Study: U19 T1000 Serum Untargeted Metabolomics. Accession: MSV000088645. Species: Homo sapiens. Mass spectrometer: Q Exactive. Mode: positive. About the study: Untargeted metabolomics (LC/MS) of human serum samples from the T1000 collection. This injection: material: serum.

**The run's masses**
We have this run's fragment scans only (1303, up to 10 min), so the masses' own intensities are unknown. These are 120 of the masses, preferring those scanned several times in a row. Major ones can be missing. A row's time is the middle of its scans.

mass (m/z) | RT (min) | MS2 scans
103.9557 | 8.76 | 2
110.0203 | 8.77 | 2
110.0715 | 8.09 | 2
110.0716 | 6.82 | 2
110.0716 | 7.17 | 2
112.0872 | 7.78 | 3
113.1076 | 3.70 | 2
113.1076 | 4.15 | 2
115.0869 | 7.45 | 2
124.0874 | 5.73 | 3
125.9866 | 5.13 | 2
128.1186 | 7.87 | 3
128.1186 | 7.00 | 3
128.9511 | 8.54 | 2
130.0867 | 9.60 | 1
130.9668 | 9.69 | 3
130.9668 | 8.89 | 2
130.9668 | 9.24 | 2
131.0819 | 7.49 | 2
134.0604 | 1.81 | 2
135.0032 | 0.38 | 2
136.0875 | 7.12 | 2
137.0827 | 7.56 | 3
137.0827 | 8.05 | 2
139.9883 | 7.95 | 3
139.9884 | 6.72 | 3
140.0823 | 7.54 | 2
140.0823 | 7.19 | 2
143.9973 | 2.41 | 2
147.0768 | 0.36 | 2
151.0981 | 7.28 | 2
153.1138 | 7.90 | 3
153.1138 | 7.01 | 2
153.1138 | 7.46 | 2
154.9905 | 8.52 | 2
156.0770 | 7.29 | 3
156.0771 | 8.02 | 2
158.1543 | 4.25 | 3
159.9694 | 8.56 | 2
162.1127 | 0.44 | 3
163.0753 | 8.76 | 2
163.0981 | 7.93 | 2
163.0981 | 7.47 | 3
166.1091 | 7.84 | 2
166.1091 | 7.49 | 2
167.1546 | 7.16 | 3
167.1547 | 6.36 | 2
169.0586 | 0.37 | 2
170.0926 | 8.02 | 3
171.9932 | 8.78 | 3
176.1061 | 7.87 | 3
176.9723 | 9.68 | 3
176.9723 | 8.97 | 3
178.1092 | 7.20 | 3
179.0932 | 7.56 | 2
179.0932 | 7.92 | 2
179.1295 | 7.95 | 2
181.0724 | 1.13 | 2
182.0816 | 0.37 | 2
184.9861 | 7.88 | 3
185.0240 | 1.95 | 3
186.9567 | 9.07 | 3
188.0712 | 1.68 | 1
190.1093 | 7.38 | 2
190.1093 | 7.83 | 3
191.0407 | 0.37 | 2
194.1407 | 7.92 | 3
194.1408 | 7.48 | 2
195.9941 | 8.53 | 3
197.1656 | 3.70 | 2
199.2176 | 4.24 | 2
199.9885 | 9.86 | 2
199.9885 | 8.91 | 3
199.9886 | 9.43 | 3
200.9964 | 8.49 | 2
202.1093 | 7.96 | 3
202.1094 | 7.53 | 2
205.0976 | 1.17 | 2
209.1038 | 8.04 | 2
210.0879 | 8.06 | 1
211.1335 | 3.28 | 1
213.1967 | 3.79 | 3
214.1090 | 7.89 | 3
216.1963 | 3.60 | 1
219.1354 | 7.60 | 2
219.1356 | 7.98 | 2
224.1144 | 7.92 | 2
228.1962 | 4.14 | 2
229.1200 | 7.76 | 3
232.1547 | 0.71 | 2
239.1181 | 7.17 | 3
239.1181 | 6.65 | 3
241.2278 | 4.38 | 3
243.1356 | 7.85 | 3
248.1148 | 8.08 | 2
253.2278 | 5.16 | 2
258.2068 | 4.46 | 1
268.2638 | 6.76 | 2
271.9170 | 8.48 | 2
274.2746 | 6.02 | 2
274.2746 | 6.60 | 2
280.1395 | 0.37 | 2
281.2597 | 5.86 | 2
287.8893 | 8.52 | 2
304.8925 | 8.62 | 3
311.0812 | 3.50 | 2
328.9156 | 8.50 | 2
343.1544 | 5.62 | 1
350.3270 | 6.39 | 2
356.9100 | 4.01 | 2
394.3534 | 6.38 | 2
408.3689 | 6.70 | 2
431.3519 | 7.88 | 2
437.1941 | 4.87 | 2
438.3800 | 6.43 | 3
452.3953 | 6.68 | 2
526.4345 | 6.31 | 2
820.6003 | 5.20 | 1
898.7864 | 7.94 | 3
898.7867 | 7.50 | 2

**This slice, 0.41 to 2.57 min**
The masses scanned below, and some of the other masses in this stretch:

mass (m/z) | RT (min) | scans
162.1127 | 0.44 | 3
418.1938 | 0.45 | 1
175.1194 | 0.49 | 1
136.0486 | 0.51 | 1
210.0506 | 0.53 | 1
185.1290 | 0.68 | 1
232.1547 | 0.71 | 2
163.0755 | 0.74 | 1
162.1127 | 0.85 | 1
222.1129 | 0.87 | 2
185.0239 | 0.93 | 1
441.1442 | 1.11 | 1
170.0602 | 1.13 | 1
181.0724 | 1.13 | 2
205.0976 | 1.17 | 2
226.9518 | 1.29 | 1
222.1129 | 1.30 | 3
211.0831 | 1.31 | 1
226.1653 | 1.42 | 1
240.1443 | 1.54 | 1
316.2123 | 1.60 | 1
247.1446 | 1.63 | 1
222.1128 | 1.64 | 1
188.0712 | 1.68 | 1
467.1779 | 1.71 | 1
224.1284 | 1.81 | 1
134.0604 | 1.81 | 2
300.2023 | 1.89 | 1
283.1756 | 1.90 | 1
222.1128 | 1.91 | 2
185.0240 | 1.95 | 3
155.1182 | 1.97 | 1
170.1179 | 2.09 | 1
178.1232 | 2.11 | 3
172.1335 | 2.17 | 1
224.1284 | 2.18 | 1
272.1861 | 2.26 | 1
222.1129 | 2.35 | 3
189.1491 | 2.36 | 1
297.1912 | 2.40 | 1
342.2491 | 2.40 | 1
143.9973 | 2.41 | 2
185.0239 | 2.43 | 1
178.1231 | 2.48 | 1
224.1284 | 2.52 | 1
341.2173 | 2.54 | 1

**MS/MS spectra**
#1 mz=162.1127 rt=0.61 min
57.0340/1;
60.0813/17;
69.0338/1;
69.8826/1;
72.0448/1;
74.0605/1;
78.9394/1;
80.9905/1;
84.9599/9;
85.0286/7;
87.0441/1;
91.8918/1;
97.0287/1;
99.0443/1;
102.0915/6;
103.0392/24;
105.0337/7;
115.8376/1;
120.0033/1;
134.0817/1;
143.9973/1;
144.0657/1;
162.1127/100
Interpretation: The ion is C7H16NO3+.
Peak assignments: m/z 60.0813 C3H10N+ loss of C4H6O3; m/z 74.0605 C3H8NO+ loss of C4H8O2; m/z 85.0286 C4H5O2+; m/z 87.0441 C4H7O2+ loss of C3H9NO; m/z 102.0915 C5H12NO+ loss of C2H4O2; m/z 103.0392 C4H7O3+ loss of C3H9N; m/z 134.0817 C5H12NO3+ loss of C2H4; m/z 162.1127 precursor

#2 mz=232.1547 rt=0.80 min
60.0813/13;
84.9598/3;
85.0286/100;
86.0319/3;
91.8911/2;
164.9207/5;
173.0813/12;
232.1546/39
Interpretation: [M+H]+ of CAR 4:0, C11H21NO4 (rule-based lipid annotation).
Peak assignments: m/z 60.0813 C3H10N+ loss of C8H12O4; m/z 85.0286 C4H5O2+ loss of C7H17NO2; m/z 173.0813 C8H13O4+ loss of C3H9N; m/z 232.1546 precursor

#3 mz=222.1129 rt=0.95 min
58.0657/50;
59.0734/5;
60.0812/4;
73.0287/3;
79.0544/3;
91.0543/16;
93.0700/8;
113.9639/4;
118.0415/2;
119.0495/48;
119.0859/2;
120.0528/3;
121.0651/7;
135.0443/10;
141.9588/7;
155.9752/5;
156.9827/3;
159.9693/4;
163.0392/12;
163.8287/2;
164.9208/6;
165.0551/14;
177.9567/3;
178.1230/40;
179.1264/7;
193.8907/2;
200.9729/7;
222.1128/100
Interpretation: The ion is C12H16NO3+.
Peak assignments: m/z 58.0657 C3H8N+ loss of C9H8O3; m/z 60.0812 C3H10N+ loss of C9H6O3; m/z 73.0287 C3H5O2+ loss of C9H11NO; m/z 79.0544 C6H7+ loss of C6H9NO3; m/z 91.0543 C7H7+ loss of C5H9NO3; m/z 93.0700 C7H9+ loss of C5H7NO3; m/z 119.0495 C8H7O+ loss of C4H9NO2; m/z 121.0651 C8H9O+ loss of C4H7NO2; m/z 135.0443 C8H7O2+ loss of C4H9NO; m/z 163.0392 C9H7O3+ loss of C3H9N; m/z 165.0551 C9H9O3+ loss of C3H7N; m/z 178.1230 C11H16NO+ loss of CO2; m/z 222.1128 precursor

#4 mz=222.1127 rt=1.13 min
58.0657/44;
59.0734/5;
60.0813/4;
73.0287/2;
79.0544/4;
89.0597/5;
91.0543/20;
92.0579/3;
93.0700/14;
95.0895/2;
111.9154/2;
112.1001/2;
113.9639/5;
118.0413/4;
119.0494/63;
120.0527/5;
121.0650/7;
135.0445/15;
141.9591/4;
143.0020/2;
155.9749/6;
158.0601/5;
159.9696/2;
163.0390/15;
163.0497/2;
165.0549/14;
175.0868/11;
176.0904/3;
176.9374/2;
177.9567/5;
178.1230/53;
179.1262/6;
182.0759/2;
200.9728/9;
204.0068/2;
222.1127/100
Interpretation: The ion is C12H16NO3+.
Peak assignments: m/z 58.0657 C3H8N+ loss of C9H8O3; m/z 60.0813 C3H10N+ loss of C9H6O3; m/z 79.0544 C6H7+ loss of C6H9NO3; m/z 91.0543 C7H7+ loss of C5H9NO3; m/z 93.0700 C7H9+ loss of C5H7NO3; m/z 119.0494 C8H7O+ loss of C4H9NO2; m/z 121.0650 C8H9O+ loss of C4H7NO2; m/z 135.0445 C8H7O2+ loss of C4H9NO; m/z 158.0601 C10H8NO+; m/z 163.0390 C9H7O3+ loss of C3H9N; m/z 165.0549 C9H9O3+ loss of C3H7N; m/z 178.1230 C11H16NO+ loss of CO2; m/z 222.1127 precursor

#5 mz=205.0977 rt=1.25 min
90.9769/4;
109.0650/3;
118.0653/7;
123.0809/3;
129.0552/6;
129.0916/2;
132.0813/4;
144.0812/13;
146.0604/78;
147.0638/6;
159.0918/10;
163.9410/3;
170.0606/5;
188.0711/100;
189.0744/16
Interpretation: Level 2: Tryptophan | C11H12N2O2 | [M+H]+ | NC(Cc1c[nH]c2ccccc12)C(=O)O The spectrum does not separate it from O=C(O)CNCc1c[nH]c2ccccc12. (Organoheterocyclic compounds > Indoles and derivatives).
Peak assignments: m/z 118.0653 C8H8N+ loss of C3H5NO2; m/z 132.0813 C9H10N+ loss of C2H3NO2; m/z 144.0812 C10H10N+ loss of CH3NO2; m/z 146.0604 C9H8NO+ loss of C2H5NO; m/z 159.0918 C10H11N2+ loss of CH2O2; m/z 170.0606 C11H8NO+ loss of H2O + NH3; m/z 188.0711 C11H10NO2+ loss of NH3

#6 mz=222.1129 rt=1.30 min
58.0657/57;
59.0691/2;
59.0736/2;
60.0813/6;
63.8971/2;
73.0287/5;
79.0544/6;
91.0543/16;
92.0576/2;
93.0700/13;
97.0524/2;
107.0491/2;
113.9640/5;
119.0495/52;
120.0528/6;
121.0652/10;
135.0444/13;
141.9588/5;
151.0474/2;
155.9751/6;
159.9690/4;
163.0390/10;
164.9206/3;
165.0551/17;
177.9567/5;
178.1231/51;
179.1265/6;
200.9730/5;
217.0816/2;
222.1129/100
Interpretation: The ion is C12H16NO3+.
Peak assignments: m/z 58.0657 C3H8N+ loss of C9H8O3; m/z 60.0813 C3H10N+ loss of C9H6O3; m/z 73.0287 C3H5O2+ loss of C9H11NO; m/z 79.0544 C6H7+ loss of C6H9NO3; m/z 91.0543 C7H7+ loss of C5H9NO3; m/z 93.0700 C7H9+ loss of C5H7NO3; m/z 119.0495 C8H7O+ loss of C4H9NO2; m/z 121.0652 C8H9O+ loss of C4H7NO2; m/z 135.0444 C8H7O2+ loss of C4H9NO; m/z 163.0390 C9H7O3+ loss of C3H9N; m/z 165.0551 C9H9O3+ loss of C3H7N; m/z 178.1231 C11H16NO+ loss of CO2; m/z 222.1129 precursor

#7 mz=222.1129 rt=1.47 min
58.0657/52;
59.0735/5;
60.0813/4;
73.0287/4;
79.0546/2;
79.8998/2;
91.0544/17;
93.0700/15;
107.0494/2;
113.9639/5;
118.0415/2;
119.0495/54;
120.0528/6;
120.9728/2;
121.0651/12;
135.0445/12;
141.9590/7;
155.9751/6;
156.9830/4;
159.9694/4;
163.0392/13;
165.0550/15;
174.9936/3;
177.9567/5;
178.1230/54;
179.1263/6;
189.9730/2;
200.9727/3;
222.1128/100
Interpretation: The ion is C12H16NO3+.
Peak assignments: m/z 58.0657 C3H8N+ loss of C9H8O3; m/z 60.0813 C3H10N+ loss of C9H6O3; m/z 73.0287 C3H5O2+ loss of C9H11NO; m/z 79.0546 C6H7+ loss of C6H9NO3; m/z 91.0544 C7H7+ loss of C5H9NO3; m/z 93.0700 C7H9+ loss of C5H7NO3; m/z 107.0494 C7H7O+ loss of C5H9NO2; m/z 119.0495 C8H7O+ loss of C4H9NO2; m/z 121.0651 C8H9O+ loss of C4H7NO2; m/z 135.0445 C8H7O2+ loss of C4H9NO; m/z 163.0392 C9H7O3+ loss of C3H9N; m/z 165.0550 C9H9O3+ loss of C3H7N; m/z 178.1230 C11H16NO+ loss of CO2; m/z 222.1128 precursor

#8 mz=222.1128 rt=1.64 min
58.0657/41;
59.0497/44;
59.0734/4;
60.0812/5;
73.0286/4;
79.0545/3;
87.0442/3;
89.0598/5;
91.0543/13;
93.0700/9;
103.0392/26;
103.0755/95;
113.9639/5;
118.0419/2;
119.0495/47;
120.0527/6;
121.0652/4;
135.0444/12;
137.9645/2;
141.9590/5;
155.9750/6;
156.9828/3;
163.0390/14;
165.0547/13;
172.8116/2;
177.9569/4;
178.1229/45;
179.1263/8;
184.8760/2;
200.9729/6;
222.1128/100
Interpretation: The ion is C12H16NO3+.
Peak assignments: m/z 58.0657 C3H8N+ loss of C9H8O3; m/z 59.0497 C3H7O+ loss of C9H9NO2; m/z 60.0812 C3H10N+ loss of C9H6O3; m/z 73.0286 C3H5O2+ loss of C9H11NO; m/z 91.0543 C7H7+ loss of C5H9NO3; m/z 93.0700 C7H9+ loss of C5H7NO3; m/z 103.0392 C4H7O3+ loss of C8H9N; m/z 103.0755 C5H11O2+ loss of C7H5NO; m/z 119.0495 C8H7O+ loss of C4H9NO2; m/z 121.0652 C8H9O+ loss of C4H7NO2; m/z 135.0444 C8H7O2+ loss of C4H9NO; m/z 163.0390 C9H7O3+ loss of C3H9N; m/z 165.0547 C9H9O3+ loss of C3H7N; m/z 178.1229 C11H16NO+ loss of CO2; m/z 222.1128 precursor

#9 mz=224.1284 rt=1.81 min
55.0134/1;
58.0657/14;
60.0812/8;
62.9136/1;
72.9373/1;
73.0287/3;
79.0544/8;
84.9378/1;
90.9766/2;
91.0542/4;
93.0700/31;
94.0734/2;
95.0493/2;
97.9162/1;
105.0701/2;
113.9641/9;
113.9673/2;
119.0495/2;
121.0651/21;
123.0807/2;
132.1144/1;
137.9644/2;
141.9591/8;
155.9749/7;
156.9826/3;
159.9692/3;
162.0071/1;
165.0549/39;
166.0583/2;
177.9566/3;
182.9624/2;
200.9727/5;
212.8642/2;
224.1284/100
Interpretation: The ion is C12H18NO3+.
Peak assignments: m/z 58.0657 C3H8N+ loss of C9H10O3; m/z 60.0812 C3H10N+ loss of C9H8O3; m/z 73.0287 C3H5O2+ loss of C9H13NO; m/z 79.0544 C6H7+ loss of C6H11NO3; m/z 91.0542 C7H7+ loss of C5H11NO3; m/z 93.0700 C7H9+ loss of C5H9NO3; m/z 95.0493 C6H7O+ loss of C6H11NO2; m/z 105.0701 C8H9+ loss of C4H9NO3; m/z 119.0495 C8H7O+ loss of C4H11NO2; m/z 121.0651 C8H9O+ loss of C4H9NO2; m/z 165.0549 C9H9O3+ loss of C3H9N; m/z 224.1284 precursor

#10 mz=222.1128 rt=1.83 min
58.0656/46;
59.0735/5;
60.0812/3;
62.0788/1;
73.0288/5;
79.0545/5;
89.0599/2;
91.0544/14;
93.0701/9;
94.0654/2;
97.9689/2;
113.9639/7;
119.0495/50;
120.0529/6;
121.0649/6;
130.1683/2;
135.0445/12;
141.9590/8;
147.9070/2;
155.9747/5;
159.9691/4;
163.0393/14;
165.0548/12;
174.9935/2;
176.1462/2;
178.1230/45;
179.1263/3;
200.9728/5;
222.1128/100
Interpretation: The ion is C12H16NO3+.
Peak assignments: m/z 58.0656 C3H8N+ loss of C9H8O3; m/z 60.0812 C3H10N+ loss of C9H6O3; m/z 73.0288 C3H5O2+ loss of C9H11NO; m/z 79.0545 C6H7+ loss of C6H9NO3; m/z 91.0544 C7H7+ loss of C5H9NO3; m/z 93.0701 C7H9+ loss of C5H7NO3; m/z 119.0495 C8H7O+ loss of C4H9NO2; m/z 121.0649 C8H9O+ loss of C4H7NO2; m/z 135.0445 C8H7O2+ loss of C4H9NO; m/z 163.0393 C9H7O3+ loss of C3H9N; m/z 165.0548 C9H9O3+ loss of C3H7N; m/z 178.1230 C11H16NO+ loss of CO2; m/z 222.1128 precursor

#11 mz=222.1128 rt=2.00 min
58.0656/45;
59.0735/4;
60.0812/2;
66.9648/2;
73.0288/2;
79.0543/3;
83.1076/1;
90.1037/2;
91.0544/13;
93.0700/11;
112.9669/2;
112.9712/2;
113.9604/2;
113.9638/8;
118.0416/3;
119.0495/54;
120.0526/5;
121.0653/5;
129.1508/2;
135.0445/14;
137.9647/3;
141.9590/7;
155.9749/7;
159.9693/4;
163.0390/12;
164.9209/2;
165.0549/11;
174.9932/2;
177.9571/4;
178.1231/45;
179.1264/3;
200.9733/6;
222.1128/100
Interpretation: The ion is C12H16NO3+.
Peak assignments: m/z 58.0656 C3H8N+ loss of C9H8O3; m/z 60.0812 C3H10N+ loss of C9H6O3; m/z 79.0543 C6H7+ loss of C6H9NO3; m/z 91.0544 C7H7+ loss of C5H9NO3; m/z 93.0700 C7H9+ loss of C5H7NO3; m/z 119.0495 C8H7O+ loss of C4H9NO2; m/z 121.0653 C8H9O+ loss of C4H7NO2; m/z 135.0445 C8H7O2+ loss of C4H9NO; m/z 163.0390 C9H7O3+ loss of C3H9N; m/z 165.0549 C9H9O3+ loss of C3H7N; m/z 178.1231 C11H16NO+ loss of CO2; m/z 222.1128 precursor

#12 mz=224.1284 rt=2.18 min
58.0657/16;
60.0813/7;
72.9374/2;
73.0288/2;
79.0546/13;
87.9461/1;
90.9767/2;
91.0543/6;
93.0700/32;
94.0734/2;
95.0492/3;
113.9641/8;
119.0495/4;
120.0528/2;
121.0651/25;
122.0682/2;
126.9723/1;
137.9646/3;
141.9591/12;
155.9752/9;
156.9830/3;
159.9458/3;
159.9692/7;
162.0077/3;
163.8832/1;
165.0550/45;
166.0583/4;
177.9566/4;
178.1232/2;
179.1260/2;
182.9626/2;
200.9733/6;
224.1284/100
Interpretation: The ion is C12H18NO3+.
Peak assignments: m/z 58.0657 C3H8N+ loss of C9H10O3; m/z 60.0813 C3H10N+ loss of C9H8O3; m/z 73.0288 C3H5O2+ loss of C9H13NO; m/z 79.0546 C6H7+ loss of C6H11NO3; m/z 91.0543 C7H7+ loss of C5H11NO3; m/z 93.0700 C7H9+ loss of C5H9NO3; m/z 95.0492 C6H7O+ loss of C6H11NO2; m/z 119.0495 C8H7O+ loss of C4H11NO2; m/z 121.0651 C8H9O+ loss of C4H9NO2; m/z 165.0550 C9H9O3+ loss of C3H9N; m/z 178.1232 C11H16NO+ loss of CH2O2; m/z 224.1284 precursor

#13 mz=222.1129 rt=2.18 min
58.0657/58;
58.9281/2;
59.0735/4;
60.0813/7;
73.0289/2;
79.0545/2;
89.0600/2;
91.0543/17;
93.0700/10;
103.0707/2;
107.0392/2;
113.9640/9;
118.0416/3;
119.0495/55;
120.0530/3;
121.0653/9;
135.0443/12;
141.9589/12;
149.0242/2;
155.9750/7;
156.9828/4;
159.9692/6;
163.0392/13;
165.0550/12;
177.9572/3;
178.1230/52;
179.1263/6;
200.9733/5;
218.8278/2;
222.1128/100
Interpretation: The ion is C12H16NO3+.
Peak assignments: m/z 58.0657 C3H8N+ loss of C9H8O3; m/z 60.0813 C3H10N+ loss of C9H6O3; m/z 73.0289 C3H5O2+ loss of C9H11NO; m/z 91.0543 C7H7+ loss of C5H9NO3; m/z 93.0700 C7H9+ loss of C5H7NO3; m/z 119.0495 C8H7O+ loss of C4H9NO2; m/z 121.0653 C8H9O+ loss of C4H7NO2; m/z 135.0443 C8H7O2+ loss of C4H9NO; m/z 163.0392 C9H7O3+ loss of C3H9N; m/z 165.0550 C9H9O3+ loss of C3H7N; m/z 178.1230 C11H16NO+ loss of CO2; m/z 222.1128 precursor

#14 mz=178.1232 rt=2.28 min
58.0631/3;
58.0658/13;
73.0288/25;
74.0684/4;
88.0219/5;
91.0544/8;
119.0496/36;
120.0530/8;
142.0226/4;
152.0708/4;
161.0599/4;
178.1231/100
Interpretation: The ion is C11H16NO+.
Peak assignments: m/z 58.0658 C3H8N+ loss of C8H8O; m/z 91.0544 C7H7+ loss of C4H9NO; m/z 119.0496 C8H7O+ loss of C3H9N; m/z 178.1231 precursor
Chance of each structure for C11H16NO [M]+: trimethyl(phenacyl)azanium, C[N+](C)(C)CC(=O)c1ccccc1: 26%; (2-formylphenyl)methyl-trimethylazanium, C[N+](C)(C)Cc1ccccc1C=O: 20%; (3-formylphenyl)methyl-trimethylazanium, C[N+](C)(C)Cc1cccc(C=O)c1: 13%; [(E)-2-(4-hydroxyphenyl)ethenyl]-trimethylazanium, C[N+](C)(C)C=Cc1ccc(O)cc1: 12%; (4-formylphenyl)methyl-trimethylazanium, C[N+](C)(C)Cc1ccc(C=O)cc1: 5%; other: 24%

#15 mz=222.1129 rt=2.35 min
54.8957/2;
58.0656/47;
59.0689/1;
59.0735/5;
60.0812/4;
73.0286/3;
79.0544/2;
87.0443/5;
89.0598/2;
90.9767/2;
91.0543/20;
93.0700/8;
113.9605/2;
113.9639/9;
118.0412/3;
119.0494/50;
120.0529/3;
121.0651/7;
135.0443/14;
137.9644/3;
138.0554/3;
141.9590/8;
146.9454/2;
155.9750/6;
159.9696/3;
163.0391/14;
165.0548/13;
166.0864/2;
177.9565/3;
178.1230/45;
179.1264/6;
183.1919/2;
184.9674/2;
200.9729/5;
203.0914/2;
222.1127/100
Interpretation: The ion is C12H16NO3+.
Peak assignments: m/z 58.0656 C3H8N+ loss of C9H8O3; m/z 60.0812 C3H10N+ loss of C9H6O3; m/z 73.0286 C3H5O2+ loss of C9H11NO; m/z 79.0544 C6H7+ loss of C6H9NO3; m/z 87.0443 C4H7O2+ loss of C8H9NO; m/z 91.0543 C7H7+ loss of C5H9NO3; m/z 93.0700 C7H9+ loss of C5H7NO3; m/z 119.0494 C8H7O+ loss of C4H9NO2; m/z 121.0651 C8H9O+ loss of C4H7NO2; m/z 135.0443 C8H7O2+ loss of C4H9NO; m/z 138.0554 C7H8NO2+ loss of C5H8O; m/z 163.0391 C9H7O3+ loss of C3H9N; m/z 165.0548 C9H9O3+ loss of C3H7N; m/z 178.1230 C11H16NO+ loss of CO2; m/z 222.1127 precursor

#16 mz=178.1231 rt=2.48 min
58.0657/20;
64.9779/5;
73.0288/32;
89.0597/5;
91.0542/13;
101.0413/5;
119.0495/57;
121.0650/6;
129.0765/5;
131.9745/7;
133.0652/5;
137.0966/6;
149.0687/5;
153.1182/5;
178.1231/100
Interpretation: The ion is C11H16NO+.
Peak assignments: m/z 58.0657 C3H8N+ loss of C8H8O; m/z 91.0542 C7H7+ loss of C4H9NO; m/z 119.0495 C8H7O+ loss of C3H9N; m/z 121.0650 C8H9O+ loss of C3H7N; m/z 133.0652 C9H9O+ loss of C2H7N; m/z 137.0966 C9H13O+ loss of C2H3N; m/z 178.1231 precursor
Chance of each structure for C11H16NO [M]+: trimethyl(phenacyl)azanium, C[N+](C)(C)CC(=O)c1ccccc1: 21%; (2-formylphenyl)methyl-trimethylazanium, C[N+](C)(C)Cc1ccccc1C=O: 14%; (3-formylphenyl)methyl-trimethylazanium, C[N+](C)(C)Cc1cccc(C=O)c1: 10%; (4-formylphenyl)methyl-trimethylazanium, C[N+](C)(C)Cc1ccc(C=O)cc1: 3%; other: 52%

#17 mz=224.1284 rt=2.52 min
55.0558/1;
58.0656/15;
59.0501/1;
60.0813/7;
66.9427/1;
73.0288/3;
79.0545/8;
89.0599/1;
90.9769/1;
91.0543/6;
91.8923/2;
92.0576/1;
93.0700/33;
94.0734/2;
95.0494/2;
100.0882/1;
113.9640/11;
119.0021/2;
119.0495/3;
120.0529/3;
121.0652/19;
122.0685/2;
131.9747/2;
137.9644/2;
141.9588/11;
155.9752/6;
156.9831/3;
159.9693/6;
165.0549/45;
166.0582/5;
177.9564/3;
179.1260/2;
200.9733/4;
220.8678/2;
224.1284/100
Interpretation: The ion is C12H18NO3+.
Peak assignments: m/z 58.0656 C3H8N+ loss of C9H10O3; m/z 60.0813 C3H10N+ loss of C9H8O3; m/z 73.0288 C3H5O2+ loss of C9H13NO; m/z 79.0545 C6H7+ loss of C6H11NO3; m/z 91.0543 C7H7+ loss of C5H11NO3; m/z 93.0700 C7H9+ loss of C5H9NO3; m/z 119.0495 C8H7O+ loss of C4H11NO2; m/z 121.0652 C8H9O+ loss of C4H9NO2; m/z 165.0549 C9H9O3+ loss of C3H9N; m/z 224.1284 precursor

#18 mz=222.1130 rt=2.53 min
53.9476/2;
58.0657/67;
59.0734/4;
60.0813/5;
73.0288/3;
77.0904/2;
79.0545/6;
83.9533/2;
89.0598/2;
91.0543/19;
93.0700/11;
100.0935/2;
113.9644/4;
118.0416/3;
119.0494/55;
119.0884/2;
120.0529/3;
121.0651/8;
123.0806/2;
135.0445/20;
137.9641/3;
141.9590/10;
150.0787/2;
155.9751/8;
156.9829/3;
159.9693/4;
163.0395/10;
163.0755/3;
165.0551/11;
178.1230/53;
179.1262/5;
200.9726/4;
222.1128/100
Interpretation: The ion is C12H16NO3+.
Peak assignments: m/z 58.0657 C3H8N+ loss of C9H8O3; m/z 60.0813 C3H10N+ loss of C9H6O3; m/z 73.0288 C3H5O2+ loss of C9H11NO; m/z 79.0545 C6H7+ loss of C6H9NO3; m/z 91.0543 C7H7+ loss of C5H9NO3; m/z 93.0700 C7H9+ loss of C5H7NO3; m/z 119.0494 C8H7O+ loss of C4H9NO2; m/z 121.0651 C8H9O+ loss of C4H7NO2; m/z 135.0445 C8H7O2+ loss of C4H9NO; m/z 163.0395 C9H7O3+ loss of C3H9N; m/z 163.0755 C10H11O2+ loss of C2H5NO; m/z 165.0551 C9H9O3+ loss of C3H7N; m/z 178.1230 C11H16NO+ loss of CO2; m/z 222.1128 precursor

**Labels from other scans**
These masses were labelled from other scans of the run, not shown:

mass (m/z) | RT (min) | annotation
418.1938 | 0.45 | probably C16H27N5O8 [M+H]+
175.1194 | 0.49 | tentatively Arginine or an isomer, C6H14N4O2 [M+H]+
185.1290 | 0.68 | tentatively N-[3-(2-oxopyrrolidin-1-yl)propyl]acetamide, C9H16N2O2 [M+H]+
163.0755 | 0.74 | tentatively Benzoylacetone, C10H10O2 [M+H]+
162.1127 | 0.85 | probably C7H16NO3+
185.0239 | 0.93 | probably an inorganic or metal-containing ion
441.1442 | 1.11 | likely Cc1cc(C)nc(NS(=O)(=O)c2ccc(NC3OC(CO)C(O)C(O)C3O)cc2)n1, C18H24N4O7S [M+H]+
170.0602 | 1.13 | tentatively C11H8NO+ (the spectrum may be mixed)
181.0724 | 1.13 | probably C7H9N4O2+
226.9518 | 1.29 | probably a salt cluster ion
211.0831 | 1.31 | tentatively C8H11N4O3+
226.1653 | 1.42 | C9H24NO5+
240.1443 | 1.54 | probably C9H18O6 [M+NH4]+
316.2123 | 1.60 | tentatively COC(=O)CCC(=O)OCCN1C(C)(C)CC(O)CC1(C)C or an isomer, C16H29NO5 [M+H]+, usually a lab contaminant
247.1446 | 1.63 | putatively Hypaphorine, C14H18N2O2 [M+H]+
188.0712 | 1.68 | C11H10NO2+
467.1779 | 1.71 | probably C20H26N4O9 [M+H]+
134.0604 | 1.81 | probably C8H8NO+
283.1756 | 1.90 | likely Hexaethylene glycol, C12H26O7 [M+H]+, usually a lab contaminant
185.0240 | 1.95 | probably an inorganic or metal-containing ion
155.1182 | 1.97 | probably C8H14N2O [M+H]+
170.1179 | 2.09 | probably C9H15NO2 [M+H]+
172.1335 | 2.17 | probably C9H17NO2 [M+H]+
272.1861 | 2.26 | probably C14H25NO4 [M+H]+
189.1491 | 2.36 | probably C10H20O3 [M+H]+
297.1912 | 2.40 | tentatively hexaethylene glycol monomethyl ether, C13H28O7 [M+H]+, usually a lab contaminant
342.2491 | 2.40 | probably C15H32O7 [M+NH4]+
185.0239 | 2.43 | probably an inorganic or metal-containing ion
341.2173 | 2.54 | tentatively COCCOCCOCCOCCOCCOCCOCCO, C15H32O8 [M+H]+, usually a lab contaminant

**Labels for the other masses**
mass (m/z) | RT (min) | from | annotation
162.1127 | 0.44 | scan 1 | C7H16NO3+
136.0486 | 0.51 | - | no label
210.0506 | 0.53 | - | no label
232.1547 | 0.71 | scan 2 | CAR 4:0, C11H21NO4 [M+H]+
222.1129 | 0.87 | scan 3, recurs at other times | C12H16NO3+ (perhaps background, or a peak's tail)
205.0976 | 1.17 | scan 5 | putatively Tryptophan or an isomer, C11H12N2O2 [M+H]+
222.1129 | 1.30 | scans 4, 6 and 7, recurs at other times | C12H16NO3+ (perhaps background, or a peak's tail)
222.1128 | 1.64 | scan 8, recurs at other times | C12H16NO3+ (perhaps background, or a peak's tail)
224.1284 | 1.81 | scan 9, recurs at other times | C12H18NO3+ (perhaps background, or a peak's tail)
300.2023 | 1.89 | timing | probably [M+NH4]+ of the molecule that gives 283.1756 (likely Hexaethylene glycol), usually a lab contaminant
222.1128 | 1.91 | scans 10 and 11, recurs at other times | C12H16NO3+ (perhaps background, or a peak's tail)
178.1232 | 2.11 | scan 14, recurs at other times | C11H16NO+ (perhaps background, or a peak's tail)
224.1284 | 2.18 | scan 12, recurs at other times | C12H18NO3+ (perhaps background, or a peak's tail)
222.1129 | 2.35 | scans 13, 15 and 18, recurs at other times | C12H16NO3+ (perhaps background, or a peak's tail)
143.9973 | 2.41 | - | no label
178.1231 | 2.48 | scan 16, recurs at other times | C11H16NO+ (perhaps background, or a peak's tail)
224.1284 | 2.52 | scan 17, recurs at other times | C12H18NO3+ (perhaps background, or a peak's tail)

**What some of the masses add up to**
- At 1.90 min, 2 masses probably come from one molecule, likely Hexaethylene glycol (C12H26O7), usually a lab contaminant: 283.1756 [M+H]+ and 300.2023 [M+NH4]+.